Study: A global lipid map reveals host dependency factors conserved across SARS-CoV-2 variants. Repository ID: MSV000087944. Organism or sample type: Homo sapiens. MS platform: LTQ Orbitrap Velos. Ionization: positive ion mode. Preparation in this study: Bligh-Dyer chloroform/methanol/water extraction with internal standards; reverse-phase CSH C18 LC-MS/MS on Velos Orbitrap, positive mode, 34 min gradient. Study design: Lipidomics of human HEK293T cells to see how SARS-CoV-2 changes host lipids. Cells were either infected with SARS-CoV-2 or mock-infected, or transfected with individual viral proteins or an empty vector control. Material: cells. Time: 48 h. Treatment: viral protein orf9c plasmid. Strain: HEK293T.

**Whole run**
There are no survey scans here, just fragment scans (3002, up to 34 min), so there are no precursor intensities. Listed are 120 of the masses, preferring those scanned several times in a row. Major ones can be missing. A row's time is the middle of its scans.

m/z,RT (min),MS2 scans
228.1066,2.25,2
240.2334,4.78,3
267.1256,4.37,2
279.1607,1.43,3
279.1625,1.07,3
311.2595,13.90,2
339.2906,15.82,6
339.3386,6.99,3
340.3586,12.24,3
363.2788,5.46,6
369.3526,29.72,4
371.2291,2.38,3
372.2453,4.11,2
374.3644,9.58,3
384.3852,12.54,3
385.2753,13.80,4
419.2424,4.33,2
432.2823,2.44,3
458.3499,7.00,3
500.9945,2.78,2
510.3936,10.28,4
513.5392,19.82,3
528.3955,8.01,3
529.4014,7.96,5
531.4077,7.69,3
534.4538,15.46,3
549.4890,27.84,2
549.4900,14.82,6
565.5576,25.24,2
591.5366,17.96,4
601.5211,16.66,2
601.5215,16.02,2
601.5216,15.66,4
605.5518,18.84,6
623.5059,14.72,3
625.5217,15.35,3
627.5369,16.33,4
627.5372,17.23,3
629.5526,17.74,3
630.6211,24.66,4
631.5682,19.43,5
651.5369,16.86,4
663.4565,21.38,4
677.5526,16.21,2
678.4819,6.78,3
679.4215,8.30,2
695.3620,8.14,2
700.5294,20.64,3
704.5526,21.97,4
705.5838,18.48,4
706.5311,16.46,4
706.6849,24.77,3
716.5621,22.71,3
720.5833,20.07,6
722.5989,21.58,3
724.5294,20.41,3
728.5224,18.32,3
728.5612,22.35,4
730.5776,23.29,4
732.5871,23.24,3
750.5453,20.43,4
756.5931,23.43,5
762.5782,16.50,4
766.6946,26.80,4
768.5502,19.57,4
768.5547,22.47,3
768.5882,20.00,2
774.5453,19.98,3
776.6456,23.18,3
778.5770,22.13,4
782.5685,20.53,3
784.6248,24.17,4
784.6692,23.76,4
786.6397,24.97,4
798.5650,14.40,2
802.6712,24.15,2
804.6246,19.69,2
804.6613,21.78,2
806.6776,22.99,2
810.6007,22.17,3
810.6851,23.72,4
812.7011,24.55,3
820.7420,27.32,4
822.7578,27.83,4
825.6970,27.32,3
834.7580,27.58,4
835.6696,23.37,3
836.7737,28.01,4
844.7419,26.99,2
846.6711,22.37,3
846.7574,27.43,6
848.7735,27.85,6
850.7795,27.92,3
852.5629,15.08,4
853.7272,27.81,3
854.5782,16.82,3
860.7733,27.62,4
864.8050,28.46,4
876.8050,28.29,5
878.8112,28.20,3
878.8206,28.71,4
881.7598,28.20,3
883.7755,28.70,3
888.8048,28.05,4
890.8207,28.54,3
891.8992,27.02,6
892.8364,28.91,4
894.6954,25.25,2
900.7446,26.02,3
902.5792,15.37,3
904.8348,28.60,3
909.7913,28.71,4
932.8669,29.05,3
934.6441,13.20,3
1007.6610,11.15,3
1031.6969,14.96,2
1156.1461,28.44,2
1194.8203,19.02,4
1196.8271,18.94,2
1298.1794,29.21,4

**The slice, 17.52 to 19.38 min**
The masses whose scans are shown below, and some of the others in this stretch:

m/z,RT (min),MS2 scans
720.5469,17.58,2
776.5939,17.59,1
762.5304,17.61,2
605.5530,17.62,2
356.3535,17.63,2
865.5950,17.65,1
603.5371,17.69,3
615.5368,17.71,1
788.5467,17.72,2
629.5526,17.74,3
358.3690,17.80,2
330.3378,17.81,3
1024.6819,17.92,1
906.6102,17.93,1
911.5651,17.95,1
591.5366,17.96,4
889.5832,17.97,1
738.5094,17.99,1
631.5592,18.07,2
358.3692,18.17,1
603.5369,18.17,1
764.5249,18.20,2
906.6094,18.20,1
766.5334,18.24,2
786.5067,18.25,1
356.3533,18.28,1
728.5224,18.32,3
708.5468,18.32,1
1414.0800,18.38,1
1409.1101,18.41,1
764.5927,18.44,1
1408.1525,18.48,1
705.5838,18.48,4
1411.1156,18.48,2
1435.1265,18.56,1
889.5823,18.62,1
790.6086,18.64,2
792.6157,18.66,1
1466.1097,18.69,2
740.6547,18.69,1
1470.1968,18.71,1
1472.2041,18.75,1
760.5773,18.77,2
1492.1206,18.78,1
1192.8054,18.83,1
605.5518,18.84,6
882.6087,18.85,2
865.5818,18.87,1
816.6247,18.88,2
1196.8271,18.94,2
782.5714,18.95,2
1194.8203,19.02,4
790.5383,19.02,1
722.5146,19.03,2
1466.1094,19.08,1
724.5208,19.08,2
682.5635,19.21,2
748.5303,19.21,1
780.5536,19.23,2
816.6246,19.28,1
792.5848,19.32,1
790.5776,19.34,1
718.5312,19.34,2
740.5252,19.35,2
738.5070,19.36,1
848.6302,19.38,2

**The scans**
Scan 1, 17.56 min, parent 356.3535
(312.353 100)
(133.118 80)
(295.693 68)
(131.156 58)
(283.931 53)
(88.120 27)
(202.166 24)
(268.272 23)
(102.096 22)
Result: Composition C22H46NO2+; not identified further. Much of the strong signal is not assigned to this ion.

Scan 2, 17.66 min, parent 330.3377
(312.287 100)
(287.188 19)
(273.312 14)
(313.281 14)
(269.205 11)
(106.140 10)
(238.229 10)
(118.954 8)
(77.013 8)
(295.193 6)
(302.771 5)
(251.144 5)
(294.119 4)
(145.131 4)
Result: Ion formula probably C20H44NO2+. Much of the strong signal is not assigned to this ion.

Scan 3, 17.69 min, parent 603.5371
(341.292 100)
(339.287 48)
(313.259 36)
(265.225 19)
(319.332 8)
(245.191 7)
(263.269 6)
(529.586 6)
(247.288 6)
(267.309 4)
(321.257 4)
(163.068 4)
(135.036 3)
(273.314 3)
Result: Ion formula probably C39H71O4+. A better scan would help confirm this. Much of the strong signal is not assigned to this ion.

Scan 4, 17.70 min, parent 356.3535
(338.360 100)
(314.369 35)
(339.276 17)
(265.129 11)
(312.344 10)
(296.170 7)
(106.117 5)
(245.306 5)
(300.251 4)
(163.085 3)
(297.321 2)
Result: Ion formula probably C22H46NO2+. Much of the strong signal is not assigned to this ion.

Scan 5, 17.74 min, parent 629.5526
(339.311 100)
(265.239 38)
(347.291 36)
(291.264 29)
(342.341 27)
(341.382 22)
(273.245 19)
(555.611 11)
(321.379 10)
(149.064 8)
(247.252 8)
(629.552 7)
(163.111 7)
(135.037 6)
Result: Composition C41H73O4+; not identified further. A better scan would help confirm this. Much of the strong signal is not assigned to this ion.

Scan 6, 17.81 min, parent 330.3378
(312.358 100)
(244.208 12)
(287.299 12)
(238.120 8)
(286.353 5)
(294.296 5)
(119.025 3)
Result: Ion formula probably C20H44NO2+. Much of the strong signal is not assigned to this ion.

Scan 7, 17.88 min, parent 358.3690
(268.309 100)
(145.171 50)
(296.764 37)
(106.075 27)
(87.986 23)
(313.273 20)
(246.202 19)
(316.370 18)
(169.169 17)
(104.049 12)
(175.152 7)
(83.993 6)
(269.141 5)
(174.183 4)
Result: Ion formula probably C22H48NO2+. Much of the strong signal is not assigned to this ion.

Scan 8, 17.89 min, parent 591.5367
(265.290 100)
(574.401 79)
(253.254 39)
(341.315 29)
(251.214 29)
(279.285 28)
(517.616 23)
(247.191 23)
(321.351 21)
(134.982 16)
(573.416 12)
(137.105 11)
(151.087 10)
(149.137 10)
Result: Ion formula probably C38H71O4+. Much of the strong signal is not assigned to this ion.

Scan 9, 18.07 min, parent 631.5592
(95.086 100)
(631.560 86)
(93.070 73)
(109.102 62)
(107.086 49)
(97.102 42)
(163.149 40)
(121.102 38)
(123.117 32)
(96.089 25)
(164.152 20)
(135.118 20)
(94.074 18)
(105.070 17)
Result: Tentative formulas, best first: C43H71N2O+ 0.11. Small ions: 163.149 C12H19+, 135.118 C10H15+, 123.117 C9H15+, 121.102 C9H13+, 109.102 C8H13+, 107.086 C8H11+, 105.070 C8H9+, 97.102 C7H13+, 95.086 C7H11+, 93.070 C7H9+.

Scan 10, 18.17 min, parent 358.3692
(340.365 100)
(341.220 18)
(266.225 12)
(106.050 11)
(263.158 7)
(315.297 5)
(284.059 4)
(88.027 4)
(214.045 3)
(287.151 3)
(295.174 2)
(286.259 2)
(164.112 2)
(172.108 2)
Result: Ion formula probably C22H48NO2+.

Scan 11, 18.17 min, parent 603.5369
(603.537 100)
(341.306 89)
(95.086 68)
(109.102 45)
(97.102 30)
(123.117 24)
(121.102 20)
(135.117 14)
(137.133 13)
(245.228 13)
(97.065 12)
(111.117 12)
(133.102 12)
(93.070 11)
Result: Ion formula probably C39H71O4+.
Peak assignments: m/z 93.070 C7H9+ | m/z 95.086 C7H11+ | m/z 97.065 C6H9O+ | m/z 97.102 C7H13+ | m/z 109.102 C8H13+ | m/z 111.117 C8H15+ | m/z 121.102 C9H13+ | m/z 123.117 C9H15+ | m/z 133.102 C10H13+ | m/z 135.117 C10H15+ | m/z 137.133 C10H17+ | m/z 245.228 C18H29+ | m/z 341.306 C21H41O3+ | m/z 603.537 precursor

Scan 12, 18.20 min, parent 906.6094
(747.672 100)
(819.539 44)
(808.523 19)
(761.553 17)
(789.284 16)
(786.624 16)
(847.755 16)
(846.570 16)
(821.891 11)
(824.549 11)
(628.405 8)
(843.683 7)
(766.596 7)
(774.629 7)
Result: Ion formula probably C47H89NO13P+. A better scan would help confirm this. Much of the strong signal is not assigned to this ion.

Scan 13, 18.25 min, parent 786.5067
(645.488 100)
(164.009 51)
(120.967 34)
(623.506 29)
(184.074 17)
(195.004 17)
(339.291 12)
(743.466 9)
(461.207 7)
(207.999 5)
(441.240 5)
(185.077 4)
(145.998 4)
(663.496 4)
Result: Ion formula probably C43H74NNaO8P+. Class: Glycerophospholipids.
Peak assignments: m/z 164.009 C2H8NNaO4P+ | m/z 195.004 C3H9NaO6P+ | m/z 207.999 C3H8NNaO6P+ | m/z 339.291 C21H39O3+ | m/z 441.240 C21H39NaO6P+ | m/z 461.207 C23H35NaO6P+ | m/z 623.506 C41H67O4+ | m/z 645.488 C41H66NaO4+ | m/z 743.466 C41H69NaO8P+ (C2H5N lost)

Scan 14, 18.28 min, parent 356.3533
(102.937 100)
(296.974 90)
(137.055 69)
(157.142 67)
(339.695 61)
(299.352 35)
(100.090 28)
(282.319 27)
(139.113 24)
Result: Ion formula probably C22H46NO2+. Much of the strong signal is not assigned to this ion.

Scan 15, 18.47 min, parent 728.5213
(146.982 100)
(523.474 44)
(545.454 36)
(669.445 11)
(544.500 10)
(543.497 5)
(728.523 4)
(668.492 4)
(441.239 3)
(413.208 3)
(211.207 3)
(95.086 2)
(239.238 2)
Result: C38H76NNaO8P+; most likely C38H76NO8P as [M+Na]+. No structure assigned. Class: Glycerophospholipids.
Peak assignments: m/z 146.982 C2H5NaO4P+ | m/z 523.474 C33H63O4+ | m/z 728.523 precursor

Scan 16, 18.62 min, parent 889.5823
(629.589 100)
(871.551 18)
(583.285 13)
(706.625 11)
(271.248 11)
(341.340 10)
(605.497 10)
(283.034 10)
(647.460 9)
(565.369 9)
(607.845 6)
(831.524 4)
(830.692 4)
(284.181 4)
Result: A weak lead: PI 38:3, C47H85O13P, [M+H]+. A better scan would help confirm this.
Peak assignments: m/z 565.369 C32H54O6P+ | m/z 629.589 C42H77O3+

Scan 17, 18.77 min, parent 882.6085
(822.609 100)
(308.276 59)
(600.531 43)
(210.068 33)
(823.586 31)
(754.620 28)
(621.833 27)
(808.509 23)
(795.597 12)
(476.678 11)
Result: Ion formula probably C45H89NO13P+. Another ion of the same compound would help confirm this.

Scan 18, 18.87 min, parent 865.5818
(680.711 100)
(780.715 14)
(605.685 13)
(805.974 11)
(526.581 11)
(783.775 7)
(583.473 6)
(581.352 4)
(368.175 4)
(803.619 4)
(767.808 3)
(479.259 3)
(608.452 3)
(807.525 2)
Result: Ion formula probably C45H86O13P+. Another ion of the same compound would help confirm this. Much of the strong signal is not assigned to this ion.

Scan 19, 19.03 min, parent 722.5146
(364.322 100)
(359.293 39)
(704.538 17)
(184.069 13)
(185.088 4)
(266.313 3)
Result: Ion formula probably C41H73NO7P+. A better scan would help confirm this.
Peak assignments: m/z 364.322 C23H42NO2+

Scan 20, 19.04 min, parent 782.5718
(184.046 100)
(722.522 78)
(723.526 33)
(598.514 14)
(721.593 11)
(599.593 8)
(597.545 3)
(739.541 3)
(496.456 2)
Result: Ion formula probably C44H81NO8P+.

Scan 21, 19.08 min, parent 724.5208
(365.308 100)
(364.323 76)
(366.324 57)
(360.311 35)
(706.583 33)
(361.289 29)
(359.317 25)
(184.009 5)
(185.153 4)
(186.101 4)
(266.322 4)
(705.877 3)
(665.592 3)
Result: Ion formula probably C41H73NO7P+. What was isolated is the M+2 isotope of that ion.

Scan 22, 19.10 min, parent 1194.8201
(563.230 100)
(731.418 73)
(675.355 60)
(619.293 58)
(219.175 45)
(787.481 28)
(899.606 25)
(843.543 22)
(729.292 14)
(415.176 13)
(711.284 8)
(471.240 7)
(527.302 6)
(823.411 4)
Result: Ion formula probably C73H112NO12+.
Peak assignments: m/z 219.175 C15H23O+ | m/z 415.176 C23H27O7+ | m/z 471.240 C27H35O7+ | m/z 675.355 C40H51O9+ | m/z 729.292 C41H45O12+ | m/z 731.418 C44H59O9+ | m/z 787.481 C48H67O9+ | m/z 843.543 C52H75O9+ | m/z 899.606 C56H83O9+

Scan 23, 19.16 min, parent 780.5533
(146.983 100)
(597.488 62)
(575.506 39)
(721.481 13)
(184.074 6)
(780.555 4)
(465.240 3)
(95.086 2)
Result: C42H80NNaO8P+; most likely C42H80NO8P as [M+Na]+. No structure assigned. Class: Glycerophospholipids.
Peak assignments: m/z 146.983 C2H5NaO4P+ | m/z 575.506 C37H67O4+ | m/z 721.481 C39H71NaO8P+ (C3H9N lost) | m/z 780.555 precursor

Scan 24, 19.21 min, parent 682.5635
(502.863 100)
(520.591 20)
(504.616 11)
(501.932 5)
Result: Composition C40H76NO7+; not identified further. A better scan would help confirm this. Much of the strong signal is not assigned to this ion.

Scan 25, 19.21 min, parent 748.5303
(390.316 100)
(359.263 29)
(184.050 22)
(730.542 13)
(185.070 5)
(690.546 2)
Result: Ion formula probably C43H75NO7P+.
Peak assignments: m/z 359.263 C26H33N+•

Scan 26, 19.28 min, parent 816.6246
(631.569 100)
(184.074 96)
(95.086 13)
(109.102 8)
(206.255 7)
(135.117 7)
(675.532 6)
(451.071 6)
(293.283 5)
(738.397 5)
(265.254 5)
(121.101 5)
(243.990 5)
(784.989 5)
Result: Small ions: 121.101 C9H13+, 109.102 C8H13+, 95.086 C7H11+.

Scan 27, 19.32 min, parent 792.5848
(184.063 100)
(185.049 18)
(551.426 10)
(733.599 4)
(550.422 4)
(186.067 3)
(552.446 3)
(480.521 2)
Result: Ion formula probably C46H81NO7P+. What was isolated is the M+2 isotope of that ion.

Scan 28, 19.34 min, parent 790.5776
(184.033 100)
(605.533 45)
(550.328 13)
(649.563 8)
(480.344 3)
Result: Ion formula probably C46H81NO7P+. A better scan would help confirm this. Much of the strong signal is not assigned to this ion.

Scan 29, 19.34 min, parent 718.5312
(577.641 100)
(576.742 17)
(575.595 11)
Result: Ion formula probably C39H75NO8P+. What was isolated is the M+2 isotope of that ion.

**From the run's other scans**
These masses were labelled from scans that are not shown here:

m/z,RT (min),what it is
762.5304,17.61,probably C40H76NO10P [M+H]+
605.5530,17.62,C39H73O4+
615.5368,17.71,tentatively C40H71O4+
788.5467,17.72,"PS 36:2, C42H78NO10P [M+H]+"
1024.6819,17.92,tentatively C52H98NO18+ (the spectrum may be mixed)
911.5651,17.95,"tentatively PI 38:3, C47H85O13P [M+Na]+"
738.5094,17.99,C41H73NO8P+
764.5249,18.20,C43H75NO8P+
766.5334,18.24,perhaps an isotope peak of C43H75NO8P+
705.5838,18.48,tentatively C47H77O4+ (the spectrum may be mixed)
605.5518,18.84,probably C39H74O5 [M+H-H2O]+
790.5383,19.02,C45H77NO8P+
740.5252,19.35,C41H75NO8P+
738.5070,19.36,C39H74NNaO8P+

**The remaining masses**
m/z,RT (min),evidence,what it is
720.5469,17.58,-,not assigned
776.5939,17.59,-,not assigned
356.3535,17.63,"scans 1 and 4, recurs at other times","probably C22H46NO2+ (the spectrum may be mixed) (perhaps background, or a peak's tail)"
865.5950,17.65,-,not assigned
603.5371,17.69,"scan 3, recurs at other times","tentatively C39H71O4+ (the spectrum may be mixed) (perhaps background, or a peak's tail)"
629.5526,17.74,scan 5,probably C41H73O4+ (the spectrum may be mixed)
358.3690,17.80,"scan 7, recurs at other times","tentatively C22H48NO2+ (the spectrum may be mixed) (perhaps background, or a peak's tail)"
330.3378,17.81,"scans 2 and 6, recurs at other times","tentatively C20H44NO2+ (the spectrum may be mixed) (perhaps background, or a peak's tail)"
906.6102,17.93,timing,probably [M+NH4]+ of the molecule that gives 911.5651 (tentatively PI 38:3)
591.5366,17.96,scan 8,tentatively C38H71O4+ (the spectrum may be mixed)
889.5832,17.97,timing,probably [M+H]+ of the molecule that gives 911.5651 (tentatively PI 38:3)
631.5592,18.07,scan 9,not assigned
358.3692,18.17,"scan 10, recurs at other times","tentatively C22H48NO2+ (perhaps background, or a peak's tail)"
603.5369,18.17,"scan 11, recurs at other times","tentatively C39H71O4+ (perhaps background, or a peak's tail)"
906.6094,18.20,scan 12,tentatively C47H89NO13P+ (the spectrum may be mixed)
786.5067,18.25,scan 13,tentatively C43H74NNaO8P+
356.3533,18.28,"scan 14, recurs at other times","tentatively C22H46NO2+ (the spectrum may be mixed) (perhaps background, or a peak's tail)"
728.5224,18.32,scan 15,probably C38H76NO8P [M+Na]+
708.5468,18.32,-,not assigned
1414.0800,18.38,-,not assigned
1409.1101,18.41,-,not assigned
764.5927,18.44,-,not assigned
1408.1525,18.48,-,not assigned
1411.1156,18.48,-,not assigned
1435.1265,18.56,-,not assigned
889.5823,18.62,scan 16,"tentatively PI 38:3, C47H85O13P [M+H]+"
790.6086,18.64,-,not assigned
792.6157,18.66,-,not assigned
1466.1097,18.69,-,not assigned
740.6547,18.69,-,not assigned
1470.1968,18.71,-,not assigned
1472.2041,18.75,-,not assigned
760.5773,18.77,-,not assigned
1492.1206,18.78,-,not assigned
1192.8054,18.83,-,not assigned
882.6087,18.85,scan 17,tentatively C45H89NO13P+
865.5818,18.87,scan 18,tentatively C45H86O13P+ (the spectrum may be mixed)
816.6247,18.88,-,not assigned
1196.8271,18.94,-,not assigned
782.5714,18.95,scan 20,tentatively C44H81NO8P+
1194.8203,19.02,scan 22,tentatively C73H112NO12+
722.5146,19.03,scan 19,tentatively C41H73NO7P+
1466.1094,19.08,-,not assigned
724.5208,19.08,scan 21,perhaps an isotope peak of C41H73NO7P+
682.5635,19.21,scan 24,probably C40H76NO7+ (the spectrum may be mixed)
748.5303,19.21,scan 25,tentatively C43H75NO7P+
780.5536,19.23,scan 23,probably C42H80NO8P [M+Na]+
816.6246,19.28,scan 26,not assigned
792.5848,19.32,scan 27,perhaps an isotope peak of C46H81NO7P+
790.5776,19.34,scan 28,tentatively C46H81NO7P+ (the spectrum may be mixed)
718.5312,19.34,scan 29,perhaps an isotope peak of C39H75NO8P+
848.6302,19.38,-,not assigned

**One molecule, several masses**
- At 17.95 min, 3 masses probably come from one molecule, tentatively PI 38:3 (C47H85O13P): 911.5651 [M+Na]+, 889.5832 [M+H]+ and 906.6102 [M+NH4]+.